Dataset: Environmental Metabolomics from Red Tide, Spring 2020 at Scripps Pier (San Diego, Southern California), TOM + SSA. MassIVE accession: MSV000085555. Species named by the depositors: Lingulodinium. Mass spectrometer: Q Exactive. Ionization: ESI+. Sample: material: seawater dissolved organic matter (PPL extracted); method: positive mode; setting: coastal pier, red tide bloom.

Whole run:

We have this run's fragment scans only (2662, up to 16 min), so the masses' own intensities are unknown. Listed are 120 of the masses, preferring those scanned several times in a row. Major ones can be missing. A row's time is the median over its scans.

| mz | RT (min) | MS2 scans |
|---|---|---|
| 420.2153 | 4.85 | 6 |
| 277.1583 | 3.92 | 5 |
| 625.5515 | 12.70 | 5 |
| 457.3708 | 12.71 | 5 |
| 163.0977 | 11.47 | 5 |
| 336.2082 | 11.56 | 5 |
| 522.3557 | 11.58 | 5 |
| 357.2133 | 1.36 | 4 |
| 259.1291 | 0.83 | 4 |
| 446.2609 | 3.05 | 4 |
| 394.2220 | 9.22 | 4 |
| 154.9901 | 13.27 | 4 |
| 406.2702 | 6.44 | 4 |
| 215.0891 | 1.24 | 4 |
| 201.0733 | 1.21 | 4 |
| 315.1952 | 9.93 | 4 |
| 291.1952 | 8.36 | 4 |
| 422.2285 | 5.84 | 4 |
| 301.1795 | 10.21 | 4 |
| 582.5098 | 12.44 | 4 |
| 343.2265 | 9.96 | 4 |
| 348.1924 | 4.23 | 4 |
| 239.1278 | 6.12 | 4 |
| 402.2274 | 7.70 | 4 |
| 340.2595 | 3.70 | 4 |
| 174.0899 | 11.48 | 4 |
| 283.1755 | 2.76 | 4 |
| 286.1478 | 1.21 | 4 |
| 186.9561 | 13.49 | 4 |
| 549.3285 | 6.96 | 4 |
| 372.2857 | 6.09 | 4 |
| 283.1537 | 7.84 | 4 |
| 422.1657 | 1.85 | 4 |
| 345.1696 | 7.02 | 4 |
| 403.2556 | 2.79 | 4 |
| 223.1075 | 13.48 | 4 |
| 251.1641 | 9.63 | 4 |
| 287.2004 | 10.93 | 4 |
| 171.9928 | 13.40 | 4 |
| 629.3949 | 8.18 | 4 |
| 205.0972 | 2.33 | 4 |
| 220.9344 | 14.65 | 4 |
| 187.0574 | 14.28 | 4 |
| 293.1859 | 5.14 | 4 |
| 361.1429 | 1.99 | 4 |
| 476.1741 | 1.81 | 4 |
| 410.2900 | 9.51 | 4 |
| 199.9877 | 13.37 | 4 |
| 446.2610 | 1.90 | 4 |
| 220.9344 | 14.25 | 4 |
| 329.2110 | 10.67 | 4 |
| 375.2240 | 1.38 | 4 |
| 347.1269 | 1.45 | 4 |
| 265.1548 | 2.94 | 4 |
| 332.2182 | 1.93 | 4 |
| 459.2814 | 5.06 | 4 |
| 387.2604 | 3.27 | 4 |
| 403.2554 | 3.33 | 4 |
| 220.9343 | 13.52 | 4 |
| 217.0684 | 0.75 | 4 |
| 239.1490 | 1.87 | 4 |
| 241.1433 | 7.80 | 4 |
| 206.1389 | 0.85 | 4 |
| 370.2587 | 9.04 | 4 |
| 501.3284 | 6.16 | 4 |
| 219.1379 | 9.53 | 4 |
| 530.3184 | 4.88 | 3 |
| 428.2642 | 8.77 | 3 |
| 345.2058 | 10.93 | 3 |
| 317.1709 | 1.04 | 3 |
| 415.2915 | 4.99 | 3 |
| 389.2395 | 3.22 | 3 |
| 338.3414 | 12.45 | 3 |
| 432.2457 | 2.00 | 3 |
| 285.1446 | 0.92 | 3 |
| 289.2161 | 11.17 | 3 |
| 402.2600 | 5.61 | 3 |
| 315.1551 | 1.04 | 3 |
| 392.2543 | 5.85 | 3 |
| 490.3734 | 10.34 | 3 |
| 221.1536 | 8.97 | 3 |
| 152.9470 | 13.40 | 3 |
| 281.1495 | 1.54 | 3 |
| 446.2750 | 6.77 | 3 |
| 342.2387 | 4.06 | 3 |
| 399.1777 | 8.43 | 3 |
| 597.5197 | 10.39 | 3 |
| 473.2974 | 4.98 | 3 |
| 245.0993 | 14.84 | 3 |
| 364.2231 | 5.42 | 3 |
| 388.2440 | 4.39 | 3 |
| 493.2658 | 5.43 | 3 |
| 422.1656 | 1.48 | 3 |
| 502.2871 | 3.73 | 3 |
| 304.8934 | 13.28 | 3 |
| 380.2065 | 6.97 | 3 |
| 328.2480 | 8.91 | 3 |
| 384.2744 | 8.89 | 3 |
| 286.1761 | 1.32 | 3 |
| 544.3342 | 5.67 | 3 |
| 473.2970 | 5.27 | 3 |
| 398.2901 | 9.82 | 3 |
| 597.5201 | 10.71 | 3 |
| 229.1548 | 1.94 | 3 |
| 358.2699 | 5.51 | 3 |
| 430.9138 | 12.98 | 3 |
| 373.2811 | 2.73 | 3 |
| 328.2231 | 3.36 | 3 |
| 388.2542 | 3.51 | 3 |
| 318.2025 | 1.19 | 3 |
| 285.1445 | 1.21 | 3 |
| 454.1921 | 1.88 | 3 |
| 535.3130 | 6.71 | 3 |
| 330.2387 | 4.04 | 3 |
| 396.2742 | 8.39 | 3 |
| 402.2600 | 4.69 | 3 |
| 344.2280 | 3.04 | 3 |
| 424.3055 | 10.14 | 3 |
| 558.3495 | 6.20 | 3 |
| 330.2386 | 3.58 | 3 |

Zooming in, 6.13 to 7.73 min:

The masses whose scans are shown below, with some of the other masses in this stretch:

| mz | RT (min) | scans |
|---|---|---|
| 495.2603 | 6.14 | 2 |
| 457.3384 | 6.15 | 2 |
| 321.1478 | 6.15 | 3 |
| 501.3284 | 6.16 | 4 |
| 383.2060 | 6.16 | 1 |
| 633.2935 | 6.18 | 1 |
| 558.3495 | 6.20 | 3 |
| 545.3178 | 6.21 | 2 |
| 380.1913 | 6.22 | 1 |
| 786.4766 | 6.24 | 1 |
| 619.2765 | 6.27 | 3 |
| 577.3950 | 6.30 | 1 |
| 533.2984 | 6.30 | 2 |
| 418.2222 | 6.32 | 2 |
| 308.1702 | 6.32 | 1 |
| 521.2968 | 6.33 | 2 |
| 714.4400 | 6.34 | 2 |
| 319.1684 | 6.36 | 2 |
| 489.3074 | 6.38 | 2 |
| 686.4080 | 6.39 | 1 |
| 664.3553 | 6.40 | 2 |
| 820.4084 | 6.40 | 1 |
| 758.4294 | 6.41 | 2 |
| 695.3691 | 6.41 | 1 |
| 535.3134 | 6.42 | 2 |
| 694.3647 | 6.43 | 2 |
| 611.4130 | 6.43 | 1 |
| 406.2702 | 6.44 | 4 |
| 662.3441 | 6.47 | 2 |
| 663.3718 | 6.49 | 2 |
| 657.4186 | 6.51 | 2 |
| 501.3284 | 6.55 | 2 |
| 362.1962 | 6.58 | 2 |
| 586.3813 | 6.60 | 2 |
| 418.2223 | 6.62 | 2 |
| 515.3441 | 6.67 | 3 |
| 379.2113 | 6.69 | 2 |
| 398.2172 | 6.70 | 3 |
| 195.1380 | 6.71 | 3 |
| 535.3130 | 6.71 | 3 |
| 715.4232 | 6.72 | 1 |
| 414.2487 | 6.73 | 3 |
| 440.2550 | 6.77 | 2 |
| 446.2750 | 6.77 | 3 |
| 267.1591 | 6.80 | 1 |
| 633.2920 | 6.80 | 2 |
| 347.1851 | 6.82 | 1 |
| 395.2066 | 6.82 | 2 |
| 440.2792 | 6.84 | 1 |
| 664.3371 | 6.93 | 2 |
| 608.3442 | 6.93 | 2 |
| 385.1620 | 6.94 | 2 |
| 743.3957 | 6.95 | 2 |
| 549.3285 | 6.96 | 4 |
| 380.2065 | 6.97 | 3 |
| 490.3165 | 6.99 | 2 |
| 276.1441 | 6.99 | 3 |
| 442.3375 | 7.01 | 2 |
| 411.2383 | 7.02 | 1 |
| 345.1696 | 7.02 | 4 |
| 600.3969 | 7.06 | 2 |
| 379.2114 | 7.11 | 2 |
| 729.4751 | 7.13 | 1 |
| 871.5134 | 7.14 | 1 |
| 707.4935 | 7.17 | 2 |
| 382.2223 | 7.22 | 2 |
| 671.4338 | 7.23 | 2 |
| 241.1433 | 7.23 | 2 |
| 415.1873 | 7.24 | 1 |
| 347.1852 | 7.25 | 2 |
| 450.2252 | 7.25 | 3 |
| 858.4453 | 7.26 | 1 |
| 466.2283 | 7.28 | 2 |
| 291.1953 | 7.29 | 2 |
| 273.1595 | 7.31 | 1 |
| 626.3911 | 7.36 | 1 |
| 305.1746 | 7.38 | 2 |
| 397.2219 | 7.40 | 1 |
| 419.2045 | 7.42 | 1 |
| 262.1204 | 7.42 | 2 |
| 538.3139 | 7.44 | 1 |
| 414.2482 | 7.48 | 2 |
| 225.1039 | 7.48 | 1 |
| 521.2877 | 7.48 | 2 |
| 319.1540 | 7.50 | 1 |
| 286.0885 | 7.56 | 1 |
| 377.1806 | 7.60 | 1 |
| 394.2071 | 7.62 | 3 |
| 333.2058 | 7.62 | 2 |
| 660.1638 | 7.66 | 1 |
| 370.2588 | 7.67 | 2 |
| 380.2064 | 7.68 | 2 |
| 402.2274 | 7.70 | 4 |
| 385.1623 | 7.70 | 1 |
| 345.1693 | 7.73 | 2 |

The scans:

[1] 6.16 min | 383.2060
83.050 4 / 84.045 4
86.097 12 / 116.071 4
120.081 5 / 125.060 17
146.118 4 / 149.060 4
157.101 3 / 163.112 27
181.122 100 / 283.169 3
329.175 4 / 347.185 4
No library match. No confident formula. Fragments with one fitting formula: 163.112 C11H15O+, 125.060 C7H9O2+, 86.097 C5H12N+.

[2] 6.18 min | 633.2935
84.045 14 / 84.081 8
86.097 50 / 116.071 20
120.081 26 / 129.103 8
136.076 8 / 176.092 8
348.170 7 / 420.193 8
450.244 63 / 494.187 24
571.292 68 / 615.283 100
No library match. Ranked ion formulas (unconfirmed): C37H42N2NaO6+ 0.38; C33H46ClN2O8+ 0.09. Mass differences fit H2O to 615.283. Fragments with one fitting formula: 136.076 C8H10NO+, 129.103 C6H13N2O+, 116.071 C5H10NO2+, 86.097 C5H12N+, 84.081 C5H10N+, 84.045 C4H6NO+. Possible markers: 86.097 (leucine or isoleucine immonium).

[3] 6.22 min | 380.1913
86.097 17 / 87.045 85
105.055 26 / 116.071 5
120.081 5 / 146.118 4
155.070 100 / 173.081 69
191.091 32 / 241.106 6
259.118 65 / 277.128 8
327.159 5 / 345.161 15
Tentatively CC(O)CC(=O)OC(C)CC(=O)OC(C)CC(=O)OC(C)CC(=O)O (C16H26O9, [M+NH4]+). Estimated probability 0.70. Likely class: Carboxylic acids and derivatives.
Fragment ions:
- 87.045 = C4H7O2+
- 105.055 = C4H9O3+
- 155.070 = C8H11O3+
- 173.081 = C8H13O4+
- 191.091 = C8H15O5+
- 259.118 = C12H19O6+
- 277.128 = C12H21O7+
Possible structures for C16H26O9 [M+NH4]+ (probability):
- CC(O)CC(=O)OC(C)CC(=O)OC(C)CC(=O)OC(C)CC(=O)O (0.70)
- none of these (0.30)

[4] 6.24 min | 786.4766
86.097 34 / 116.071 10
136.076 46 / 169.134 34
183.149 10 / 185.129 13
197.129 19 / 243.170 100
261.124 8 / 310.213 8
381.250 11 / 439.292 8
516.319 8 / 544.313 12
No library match. No confident formula. Fragments with one fitting formula: 169.134 C9H17N2O+, 136.076 C8H10NO+, 116.071 C5H10NO2+, 86.097 C5H12N+. Possible markers: 136.076 (tyrosine immonium), 86.097 (leucine or isoleucine immonium).

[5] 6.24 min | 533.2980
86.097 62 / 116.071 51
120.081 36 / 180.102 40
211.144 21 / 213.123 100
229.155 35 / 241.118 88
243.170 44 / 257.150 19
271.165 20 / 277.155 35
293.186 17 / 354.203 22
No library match. Ranked ion formulas (unconfirmed): C27H41N4O7+ 0.22; C30H42N2NaO5+ 0.09. Fragments with one fitting formula: 116.071 C5H10NO2+, 86.097 C5H12N+. Possible markers: 86.097 (leucine or isoleucine immonium).

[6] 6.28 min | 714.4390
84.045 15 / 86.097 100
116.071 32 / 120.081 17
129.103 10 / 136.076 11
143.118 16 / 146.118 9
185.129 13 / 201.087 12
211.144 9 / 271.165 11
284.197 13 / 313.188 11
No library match. Ranked ion formulas (unconfirmed): C33H60N7O10+ 0.12. Fragments with one fitting formula: 146.118 C7H16NO2+, 143.118 C7H15N2O+, 136.076 C8H10NO+, 129.103 C6H13N2O+, 116.071 C5H10NO2+, 86.097 C5H12N+, 84.045 C4H6NO+. Possible markers: 86.097 (leucine or isoleucine immonium), 84.045 (glutamate or glutamine fragment).

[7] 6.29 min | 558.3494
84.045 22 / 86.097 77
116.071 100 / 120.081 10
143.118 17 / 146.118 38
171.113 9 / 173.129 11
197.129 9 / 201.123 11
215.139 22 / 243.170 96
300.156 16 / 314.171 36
C26H48N5O8+; most likely C26H47N5O8 as [M+H]+. No structure assigned. Estimated probability 0.81.
Fragment ions:
- 84.045 = C4H6NO+
- 86.097 = C5H12N+
- 116.071 = C5H10NO2+
- 143.118 = C7H15N2O+
- 146.118 = C7H16NO2+
- 171.113 = C8H15N2O2+
- 173.129 = C8H17N2O2+
- 197.129 = C10H17N2O2+
- 201.123 = C9H17N2O3+
- 215.139 = C10H19N2O3+
- 243.170 = C12H23N2O3+
- 300.156 = C13H22N3O5+
- 314.171 = C14H24N3O5+

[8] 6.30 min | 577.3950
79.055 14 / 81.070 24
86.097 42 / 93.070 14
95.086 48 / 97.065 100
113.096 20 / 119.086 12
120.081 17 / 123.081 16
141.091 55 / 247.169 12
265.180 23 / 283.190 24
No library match. No confident formula. Fragments with one fitting formula: 141.091 C8H13O2+, 123.081 C8H11O+, 119.086 C9H11+, 113.096 C7H13O+, 97.065 C6H9O+, 95.086 C7H11+, 93.070 C7H9+, 86.097 C5H12N+, 81.070 C6H9+, 79.055 C6H7+. Possible markers: 86.097 (leucine or isoleucine immonium).

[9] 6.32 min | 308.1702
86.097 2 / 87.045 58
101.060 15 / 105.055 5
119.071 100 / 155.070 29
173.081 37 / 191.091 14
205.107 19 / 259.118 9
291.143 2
Tentatively COC(=O)CC(C)OC(=O)CC(C)OC(=O)CC(C)O (C13H22O7, [M+NH4]+). Estimated probability 0.51.
Fragment ions:
- 87.045 = C4H7O2+
- 101.060 = C5H9O2+
- 105.055 = C4H9O3+
- 119.071 = C5H11O3+
- 155.070 = C8H11O3+
- 173.081 = C8H13O4+
- 191.091 = C8H15O5+
- 205.107 = C9H17O5+
- 259.118 = C12H19O6+
Possible structures for C13H22O7 [M+NH4]+ (probability):
- COC(=O)CC(C)OC(=O)CC(C)OC(=O)CC(C)O (0.51)
- none of these (0.49)

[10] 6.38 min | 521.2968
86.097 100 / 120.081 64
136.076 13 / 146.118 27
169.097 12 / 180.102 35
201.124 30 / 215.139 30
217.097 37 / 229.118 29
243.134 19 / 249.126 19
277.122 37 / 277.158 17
C26H41N4O7+; most likely C26H40N4O7 as [M+H]+. No structure assigned. Estimated probability 0.82.
Fragment ions:
- 86.097 = C5H12N+
- 136.076 = C8H10NO+
- 146.118 = C7H16NO2+
- 169.097 = C8H13N2O2+
- 180.102 = C10H14NO2+
- 201.124 = C9H17N2O3+
- 215.139 = C10H19N2O3+
- 217.097 = C12H13N2O2+
- 229.118 = C10H17N2O4+
- 243.134 = C11H19N2O4+
- 249.126 = C16H15N3+•
- 277.158 = C18H19N3+•

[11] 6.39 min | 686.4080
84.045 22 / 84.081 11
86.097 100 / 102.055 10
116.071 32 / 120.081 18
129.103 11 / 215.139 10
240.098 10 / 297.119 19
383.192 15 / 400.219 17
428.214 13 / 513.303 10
Best ion formula, uncertain: C31H56N7O10+. Estimated probability 0.58.
Fragment ions:
- 84.045 = C4H6NO+
- 84.081 = C5H10N+
- 86.097 = C5H12N+
- 102.055 = C4H8NO2+
- 116.071 = C5H10NO2+
- 129.103 = C6H13N2O+
- 215.139 = C10H19N2O3+
- 240.098 = C10H14N3O4+
- 428.214 = C18H30N5O7+
- 513.303 = C23H41N6O7+

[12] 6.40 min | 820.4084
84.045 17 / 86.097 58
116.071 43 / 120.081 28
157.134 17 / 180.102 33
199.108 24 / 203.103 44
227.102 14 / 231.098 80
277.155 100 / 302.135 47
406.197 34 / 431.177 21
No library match. No confident formula. Fragments with one fitting formula: 157.134 C8H17N2O+, 116.071 C5H10NO2+, 86.097 C5H12N+, 84.045 C4H6NO+. Possible markers: 86.097 (leucine or isoleucine immonium), 84.045 (glutamate or glutamine fragment).

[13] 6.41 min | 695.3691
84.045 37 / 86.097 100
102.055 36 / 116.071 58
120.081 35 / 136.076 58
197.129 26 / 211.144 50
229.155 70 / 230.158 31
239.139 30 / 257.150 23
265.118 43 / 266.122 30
C33H52N5O11+; most likely C33H51N5O11 as [M+H]+. No structure assigned. The selected precursor is its M+1 isotope peak. Estimated probability 0.76.

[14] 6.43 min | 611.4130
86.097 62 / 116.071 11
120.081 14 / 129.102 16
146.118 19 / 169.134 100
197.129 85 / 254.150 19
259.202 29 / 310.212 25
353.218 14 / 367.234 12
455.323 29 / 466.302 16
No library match. Ranked ion formulas (unconfirmed): C30H55N6O7+ 0.53. Top candidate: [M+H]+ of C30H54N6O7. Assuming C30H55N6O7+: assigned ions: 466.302 C23H40N5O5+, 455.323 C23H43N4O5+, 367.234 C18H31N4O4+, 353.218 C17H29N4O4+, 310.212 C16H28N3O3+, 259.202 C13H27N2O3+, 254.150 C12H20N3O3+, 197.129 C10H17N2O2+, 169.134 C9H17N2O+, 146.118 C7H16NO2+, 129.102 C6H13N2O+, 116.071 C5H10NO2+, 86.097 C5H12N+.

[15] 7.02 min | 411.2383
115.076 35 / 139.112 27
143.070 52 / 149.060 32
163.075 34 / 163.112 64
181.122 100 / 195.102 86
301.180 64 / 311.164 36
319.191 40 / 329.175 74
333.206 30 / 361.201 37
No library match. No confident formula. Fragments with one fitting formula: 163.112 C11H15O+, 143.070 C7H11O3+, 139.112 C9H15O+, 115.076 C6H11O2+.

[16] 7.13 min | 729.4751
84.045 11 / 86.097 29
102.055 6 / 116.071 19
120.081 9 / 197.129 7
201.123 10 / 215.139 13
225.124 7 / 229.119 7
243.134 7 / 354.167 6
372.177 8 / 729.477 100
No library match. No confident formula. Fragments with one fitting formula: 116.071 C5H10NO2+, 102.055 C4H8NO2+, 86.097 C5H12N+, 84.045 C4H6NO+. Possible markers: 86.097 (leucine or isoleucine immonium), 84.045 (glutamate or glutamine fragment).

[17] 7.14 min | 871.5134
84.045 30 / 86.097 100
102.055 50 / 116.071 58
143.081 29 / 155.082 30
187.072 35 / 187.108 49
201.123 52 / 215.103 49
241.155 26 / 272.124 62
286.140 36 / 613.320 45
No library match. No confident formula. Fragments with one fitting formula: 155.082 C7H11N2O2+, 143.081 C6H11N2O2+, 116.071 C5H10NO2+, 102.055 C4H8NO2+, 86.097 C5H12N+, 84.045 C4H6NO+. Possible markers: 86.097 (leucine or isoleucine immonium), 84.045 (glutamate or glutamine fragment).

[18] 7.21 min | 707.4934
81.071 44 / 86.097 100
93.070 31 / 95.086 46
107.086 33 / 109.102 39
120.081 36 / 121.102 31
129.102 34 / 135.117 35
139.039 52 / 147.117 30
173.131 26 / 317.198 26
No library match. No confident formula. Fragments with one fitting formula: 147.117 C11H15+, 139.039 C7H7O3+, 135.117 C10H15+, 129.102 C6H13N2O+, 121.102 C9H13+, 109.102 C8H13+, 107.086 C8H11+, 95.086 C7H11+, 93.070 C7H9+, 86.097 C5H12N+, 81.071 C6H9+. Possible markers: 86.097 (leucine or isoleucine immonium).

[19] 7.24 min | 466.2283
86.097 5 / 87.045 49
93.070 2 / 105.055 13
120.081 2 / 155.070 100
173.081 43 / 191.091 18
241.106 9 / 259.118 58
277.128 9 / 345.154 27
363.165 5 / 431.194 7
[M+NH4]+ of C20H32O11, probably CC(O)CC(=O)OC(C)CC(=O)OC(C)CC(=O)OC(C)CC(=O)OC(C)CC(=O)O. Estimated probability 0.73. Likely class: Carboxylic acids and derivatives.
Fragment ions:
- 87.045 = C4H7O2+
- 105.055 = C4H9O3+
- 155.070 = C8H11O3+
- 173.081 = C8H13O4+
- 191.091 = C8H15O5+
- 241.106 = C12H17O5+
- 259.118 = C12H19O6+
- 277.128 = C12H21O7+
- 345.154 = C16H25O8+
- 363.165 = C16H27O9+
Possible structures for C20H32O11 [M+NH4]+ (probability):
- CC(O)CC(=O)OC(C)CC(=O)OC(C)CC(=O)OC(C)CC(=O)OC(C)CC(=O)O (0.73)
- none of these (0.27)

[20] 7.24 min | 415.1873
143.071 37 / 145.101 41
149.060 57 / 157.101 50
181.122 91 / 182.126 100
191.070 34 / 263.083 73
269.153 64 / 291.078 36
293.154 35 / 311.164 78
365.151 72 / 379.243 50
Reads as calcium adduct ion (CaC18H33NO7+). Estimated probability 0.55.

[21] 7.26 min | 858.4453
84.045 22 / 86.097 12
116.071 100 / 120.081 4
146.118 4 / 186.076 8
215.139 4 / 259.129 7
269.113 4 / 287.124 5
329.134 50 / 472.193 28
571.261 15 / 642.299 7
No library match. No confident formula. Fragments with one fitting formula: 116.071 C5H10NO2+, 86.097 C5H12N+, 84.045 C4H6NO+. Possible markers: 84.045 (glutamate or glutamine fragment).

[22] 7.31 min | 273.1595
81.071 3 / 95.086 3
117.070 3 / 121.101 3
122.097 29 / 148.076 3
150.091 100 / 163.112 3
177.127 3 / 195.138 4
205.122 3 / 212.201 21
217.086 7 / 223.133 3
C16H21N2O2+; most likely C16H20N2O2 as [M+H]+. No structure assigned. Estimated probability 0.86.
Fragment ions:
- 122.097 = C8H12N+
- 150.091 = C9H12NO+
- 195.138 = C12H19O2+ (loss of C4H2N2)

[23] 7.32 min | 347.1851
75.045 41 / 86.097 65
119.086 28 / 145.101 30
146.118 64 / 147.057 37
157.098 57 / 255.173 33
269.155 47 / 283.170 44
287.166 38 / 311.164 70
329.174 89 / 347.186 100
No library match. No confident formula. Mass differences fit H2O to 329.174, 2 H2O to 311.164, CH2O2 + H2O to 283.170. Fragments with one fitting formula: 146.118 C7H16NO2+, 145.101 C11H13+, 119.086 C9H11+, 86.097 C5H12N+, 75.045 C3H7O2+. Possible markers: 86.097 (leucine or isoleucine immonium).

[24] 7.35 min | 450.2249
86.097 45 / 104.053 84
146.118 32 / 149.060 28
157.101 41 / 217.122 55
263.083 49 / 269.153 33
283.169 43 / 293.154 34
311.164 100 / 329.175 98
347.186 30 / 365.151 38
Reads as calcium adduct ion (CaC18H38N2O8+). Estimated probability 0.58.

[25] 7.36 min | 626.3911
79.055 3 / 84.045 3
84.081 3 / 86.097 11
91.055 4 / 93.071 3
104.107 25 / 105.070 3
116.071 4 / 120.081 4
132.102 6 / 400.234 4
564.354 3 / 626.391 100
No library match. Ranked ion formulas (unconfirmed): C33H56NO10+ 0.29. Fragments with one fitting formula: 132.102 C6H14NO2+, 116.071 C5H10NO2+, 105.070 C8H9+, 104.107 C5H14NO+, 93.071 C7H9+, 91.055 C7H7+, 86.097 C5H12N+, 84.081 C5H10N+, 84.045 C4H6NO+, 79.055 C6H7+. Possible markers: 104.107 (choline), 91.055 (benzyl or tropylium).

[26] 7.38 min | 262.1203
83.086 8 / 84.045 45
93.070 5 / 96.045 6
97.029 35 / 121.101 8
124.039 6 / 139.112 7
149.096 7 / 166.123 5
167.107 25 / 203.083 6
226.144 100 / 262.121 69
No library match. No confident formula. Mass differences fit HCl to 226.144. Fragments with one fitting formula: 166.123 C10H16NO+, 149.096 C10H13O+, 139.112 C9H15O+, 124.039 C6H6NO2+, 121.101 C9H13+, 97.029 C5H5O2+, 96.045 C5H6NO+, 93.070 C7H9+, 84.045 C4H6NO+, 83.086 C6H11+. Possible markers: 84.045 (glutamate or glutamine fragment).

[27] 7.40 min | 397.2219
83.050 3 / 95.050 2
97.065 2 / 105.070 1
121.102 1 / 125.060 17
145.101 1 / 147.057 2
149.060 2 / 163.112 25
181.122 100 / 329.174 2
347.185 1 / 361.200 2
Best ion formula, uncertain: C21H33O7+. Estimated probability 0.77.
Fragment ions:
- 125.060 = C7H9O2+
- 163.112 = C11H15O+
- 181.122 = C11H17O2+

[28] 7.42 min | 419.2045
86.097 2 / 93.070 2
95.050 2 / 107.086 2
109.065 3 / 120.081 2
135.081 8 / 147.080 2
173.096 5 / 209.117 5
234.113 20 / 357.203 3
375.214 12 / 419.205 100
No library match. No confident formula. Mass differences fit CO2 to 375.214. Fragments with one fitting formula: 135.081 C9H11O+, 109.065 C7H9O+, 107.086 C8H11+, 95.050 C6H7O+, 93.070 C7H9+, 86.097 C5H12N+.

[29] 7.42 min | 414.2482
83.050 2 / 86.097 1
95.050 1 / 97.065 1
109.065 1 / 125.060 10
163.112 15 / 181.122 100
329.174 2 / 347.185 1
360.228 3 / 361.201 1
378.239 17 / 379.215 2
C21H36NO7+; most likely C21H32O7 as [M+NH4]+. No structure assigned. Estimated probability 0.75.
Fragment ions:
- 125.060 = C7H9O2+
- 163.112 = C11H15O+
- 181.122 = C11H17O2+

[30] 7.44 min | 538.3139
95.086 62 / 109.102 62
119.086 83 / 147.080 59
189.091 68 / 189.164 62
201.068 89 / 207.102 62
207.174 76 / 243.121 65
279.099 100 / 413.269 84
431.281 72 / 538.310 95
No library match. Ranked ion formulas (unconfirmed): C25H49NO9P+ 0.43. Fragments with one fitting formula: 119.086 C9H11+, 109.102 C8H13+, 95.086 C7H11+.

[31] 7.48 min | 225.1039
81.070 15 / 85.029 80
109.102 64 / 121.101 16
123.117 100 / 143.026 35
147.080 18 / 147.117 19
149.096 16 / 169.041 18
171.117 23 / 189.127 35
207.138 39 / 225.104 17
Best ion formula, uncertain: C13H18ClO+. The call may need more than this one scan. Estimated probability 0.70.
Fragment ions:
- 81.070 = C6H9+
- 109.102 = C8H13+
- 121.101 = C9H13+
- 123.117 = C9H15+
- 143.026 = C7H8ClO+ (loss of C6H10)
- 147.080 = C10H11O+ (loss of C3H7Cl)
- 147.117 = C11H15+ (loss of C2H3ClO)
- 149.096 = C10H13O+ (loss of C3H5Cl)
- 169.041 = C9H10ClO+ (loss of C4H8)
- 171.117 = C13H15+
- 189.127 = C13H17O+ (loss of HCl)
- 225.104 = precursor

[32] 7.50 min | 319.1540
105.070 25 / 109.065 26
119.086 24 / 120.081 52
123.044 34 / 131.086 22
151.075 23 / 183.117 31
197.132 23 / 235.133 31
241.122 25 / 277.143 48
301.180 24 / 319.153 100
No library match. No confident formula. Mass differences fit C2H2O to 277.143. Fragments with one fitting formula: 131.086 C10H11+, 123.044 C7H7O2+, 119.086 C9H11+, 109.065 C7H9O+, 105.070 C8H9+.

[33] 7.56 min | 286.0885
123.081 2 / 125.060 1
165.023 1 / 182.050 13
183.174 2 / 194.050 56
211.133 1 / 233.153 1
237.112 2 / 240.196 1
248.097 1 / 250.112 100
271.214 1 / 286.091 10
C11H17ClN5S+; most likely C11H16ClN5S as [M+H]+. No structure assigned. Estimated probability 0.74.
Fragment ions:
- 182.050 = C6H8N5S+
- 194.050 = C7H8N5S+ (loss of C4H9Cl)
- 250.112 = C11H16N5S+ (loss of HCl)
- 286.091 = precursor

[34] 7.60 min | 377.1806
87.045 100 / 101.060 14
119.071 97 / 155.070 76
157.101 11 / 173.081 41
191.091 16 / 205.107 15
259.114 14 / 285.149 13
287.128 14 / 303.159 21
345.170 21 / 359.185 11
C17H29O9+; most likely C17H28O9 as [M+H]+. No structure assigned. Estimated probability 0.86.
Fragment ions:
- 87.045 = C4H7O2+
- 101.060 = C5H9O2+
- 119.071 = C5H11O3+
- 155.070 = C8H11O3+
- 157.101 = C12H13+
- 173.081 = C8H13O4+
- 191.091 = C8H15O5+
- 205.107 = C9H17O5+
- 287.128 = C17H19O4+
Possible structures for C17H28O9 [M+H]+ (probability):
- COC(=O)CC(C)OC(=O)CC(C)OC(=O)CC(C)OC(=O)CC(C)O (in silico) (0.06)
- COC(C)CC(=O)OC(C)CC(=O)OC(C)CC(=O)OC(C)CC(=O)O (in silico) (0.04)
- none of these (0.90)

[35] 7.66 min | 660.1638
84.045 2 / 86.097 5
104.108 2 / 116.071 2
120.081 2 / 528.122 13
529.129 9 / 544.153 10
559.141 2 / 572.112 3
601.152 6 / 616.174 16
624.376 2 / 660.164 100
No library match. No confident formula. Mass differences fit CO2 to 616.174, C5H8O4 to 528.122. Fragments with one fitting formula: 116.071 C5H10NO2+, 104.108 C5H14NO+, 86.097 C5H12N+, 84.045 C4H6NO+. Possible markers: 86.097 (leucine or isoleucine immonium).

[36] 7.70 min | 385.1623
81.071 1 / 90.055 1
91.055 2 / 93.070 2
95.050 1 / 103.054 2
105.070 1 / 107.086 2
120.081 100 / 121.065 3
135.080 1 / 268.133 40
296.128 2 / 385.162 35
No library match. No confident formula.

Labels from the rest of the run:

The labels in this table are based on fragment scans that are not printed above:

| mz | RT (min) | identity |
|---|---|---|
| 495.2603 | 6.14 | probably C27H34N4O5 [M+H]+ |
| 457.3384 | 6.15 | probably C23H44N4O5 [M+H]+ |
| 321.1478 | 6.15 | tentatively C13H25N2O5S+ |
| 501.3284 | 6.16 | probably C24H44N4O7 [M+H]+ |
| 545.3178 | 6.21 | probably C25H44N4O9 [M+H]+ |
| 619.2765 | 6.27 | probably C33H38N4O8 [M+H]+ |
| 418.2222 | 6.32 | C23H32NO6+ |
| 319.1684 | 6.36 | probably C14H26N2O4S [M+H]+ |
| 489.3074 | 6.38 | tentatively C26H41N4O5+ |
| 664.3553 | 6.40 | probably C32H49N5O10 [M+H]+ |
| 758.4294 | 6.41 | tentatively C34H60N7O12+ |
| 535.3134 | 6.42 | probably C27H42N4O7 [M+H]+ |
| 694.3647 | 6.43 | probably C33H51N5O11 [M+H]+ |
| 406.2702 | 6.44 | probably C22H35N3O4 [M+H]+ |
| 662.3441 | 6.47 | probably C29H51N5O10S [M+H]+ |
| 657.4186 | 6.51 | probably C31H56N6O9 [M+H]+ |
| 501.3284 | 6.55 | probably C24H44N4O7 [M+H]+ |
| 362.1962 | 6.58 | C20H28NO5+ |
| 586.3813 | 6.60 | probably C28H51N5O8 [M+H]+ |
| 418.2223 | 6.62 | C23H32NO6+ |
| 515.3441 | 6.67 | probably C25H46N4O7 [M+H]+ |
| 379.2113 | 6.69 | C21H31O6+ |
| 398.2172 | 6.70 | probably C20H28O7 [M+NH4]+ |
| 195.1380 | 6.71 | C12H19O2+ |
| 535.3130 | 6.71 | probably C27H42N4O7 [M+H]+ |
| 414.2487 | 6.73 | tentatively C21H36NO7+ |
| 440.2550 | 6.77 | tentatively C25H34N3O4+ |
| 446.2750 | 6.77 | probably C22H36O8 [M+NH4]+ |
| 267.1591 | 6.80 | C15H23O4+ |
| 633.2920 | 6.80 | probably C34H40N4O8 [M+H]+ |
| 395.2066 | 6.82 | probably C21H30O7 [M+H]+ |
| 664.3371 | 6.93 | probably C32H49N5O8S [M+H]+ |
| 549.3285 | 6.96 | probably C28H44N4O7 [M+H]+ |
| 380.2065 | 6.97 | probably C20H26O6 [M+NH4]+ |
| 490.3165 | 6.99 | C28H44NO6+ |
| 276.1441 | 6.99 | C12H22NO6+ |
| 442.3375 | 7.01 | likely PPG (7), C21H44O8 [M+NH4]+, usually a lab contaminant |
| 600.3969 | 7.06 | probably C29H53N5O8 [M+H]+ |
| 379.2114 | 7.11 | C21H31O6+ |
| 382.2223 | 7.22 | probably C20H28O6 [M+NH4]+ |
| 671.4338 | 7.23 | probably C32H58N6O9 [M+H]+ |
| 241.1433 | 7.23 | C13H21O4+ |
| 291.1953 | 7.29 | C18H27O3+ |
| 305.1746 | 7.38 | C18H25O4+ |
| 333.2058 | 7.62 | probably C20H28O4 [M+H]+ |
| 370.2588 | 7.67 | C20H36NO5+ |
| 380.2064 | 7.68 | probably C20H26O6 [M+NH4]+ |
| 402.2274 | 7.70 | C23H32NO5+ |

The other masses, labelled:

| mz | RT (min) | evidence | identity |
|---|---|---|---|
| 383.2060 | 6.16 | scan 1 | not assigned |
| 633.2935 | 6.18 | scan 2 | not assigned |
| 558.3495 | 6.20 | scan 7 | probably C26H47N5O8 [M+H]+ |
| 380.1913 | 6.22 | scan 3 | tentatively CC(O)CC(=O)OC(C)CC(=O)OC(C)CC(=O)OC(C)CC(=O)O, C16H26O9 [M+NH4]+ |
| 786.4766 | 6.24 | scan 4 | not assigned |
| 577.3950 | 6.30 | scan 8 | not assigned |
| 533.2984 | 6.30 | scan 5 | not assigned |
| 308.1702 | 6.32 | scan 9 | tentatively COC(=O)CC(C)OC(=O)CC(C)OC(=O)CC(C)O, C13H22O7 [M+NH4]+ |
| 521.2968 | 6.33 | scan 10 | probably C26H40N4O7 [M+H]+ |
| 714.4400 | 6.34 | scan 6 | not assigned |
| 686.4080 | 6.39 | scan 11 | tentatively C31H56N7O10+ |
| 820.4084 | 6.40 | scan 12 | not assigned |
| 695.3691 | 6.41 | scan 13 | perhaps an isotope peak of C33H52N5O11+ |
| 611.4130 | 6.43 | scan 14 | not assigned |
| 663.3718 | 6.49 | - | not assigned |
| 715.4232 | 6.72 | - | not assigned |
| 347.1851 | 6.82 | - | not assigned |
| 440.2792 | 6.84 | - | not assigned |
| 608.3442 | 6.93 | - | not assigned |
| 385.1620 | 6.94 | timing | probably [M+Na]+ of the molecule that gives 380.2065 (C20H26O6) |
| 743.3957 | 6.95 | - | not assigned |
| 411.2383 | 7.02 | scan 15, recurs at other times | not assigned (perhaps background, or a peak's tail) |
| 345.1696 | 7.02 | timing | probably [M+H-H2O]+ of the molecule that gives 380.2065 (C20H26O6) |
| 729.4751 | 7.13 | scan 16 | not assigned |
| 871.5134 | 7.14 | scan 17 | not assigned |
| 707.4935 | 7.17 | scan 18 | not assigned |
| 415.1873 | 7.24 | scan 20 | probably a calcium adduct ion |
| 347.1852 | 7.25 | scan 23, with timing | probably [M+H-H2O]+ of the molecule that gives 382.2223 (C20H28O6) |
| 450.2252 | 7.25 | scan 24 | probably a calcium adduct ion |
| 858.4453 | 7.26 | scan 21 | not assigned |
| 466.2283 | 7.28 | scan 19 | likely CC(O)CC(=O)OC(C)CC(=O)OC(C)CC(=O)OC(C)CC(=O)OC(C)CC(=O)O, C20H32O11 [M+NH4]+ |
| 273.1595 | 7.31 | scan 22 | probably C16H20N2O2 [M+H]+ |
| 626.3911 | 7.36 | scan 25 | not assigned |
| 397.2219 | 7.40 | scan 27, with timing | probably [M+H]+ of the molecule that gives 414.2482 (C21H32O7) |
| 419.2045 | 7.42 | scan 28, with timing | probably [M+Na]+ of the molecule that gives 414.2482 (C21H32O7) |
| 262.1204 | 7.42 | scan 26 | not assigned |
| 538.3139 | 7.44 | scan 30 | not assigned |
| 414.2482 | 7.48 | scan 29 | probably C21H32O7 [M+NH4]+ |
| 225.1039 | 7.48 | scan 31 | tentatively C13H18ClO+ |
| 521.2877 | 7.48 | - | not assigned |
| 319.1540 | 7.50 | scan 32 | not assigned |
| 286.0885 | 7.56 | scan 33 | probably C11H16ClN5S [M+H]+ |
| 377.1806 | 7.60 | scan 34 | probably C17H28O9 [M+H]+ |
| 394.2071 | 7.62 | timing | probably [M+NH4]+ of the molecule that gives 377.1806 (C17H28O9) |
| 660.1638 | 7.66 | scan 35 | not assigned |
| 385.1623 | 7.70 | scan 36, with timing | probably [M+Na]+ of the molecule that gives 380.2064 (C20H26O6) |
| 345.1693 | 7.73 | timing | probably [M+H-H2O]+ of the molecule that gives 380.2064 (C20H26O6) |

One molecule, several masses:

- At 6.97 min, 3 masses probably come from one molecule, C20H26O6: 380.2065 [M+NH4]+, 385.1620 [M+Na]+ and 345.1696 [M+H-H2O]+.
- At 7.22 min, 2 masses probably come from one molecule, C20H28O6: 382.2223 [M+NH4]+ and 347.1852 [M+H-H2O]+.
- At 7.48 min, 3 masses probably come from one molecule, C21H32O7: 414.2482 [M+NH4]+, 397.2219 [M+H]+ and 419.2045 [M+Na]+.
- At 7.60 min, 2 masses probably come from one molecule, C17H28O9: 377.1806 [M+H]+ and 394.2071 [M+NH4]+.
- At 7.68 min, 3 masses probably come from one molecule, C20H26O6: 380.2064 [M+NH4]+, 385.1623 [M+Na]+ and 345.1693 [M+H-H2O]+.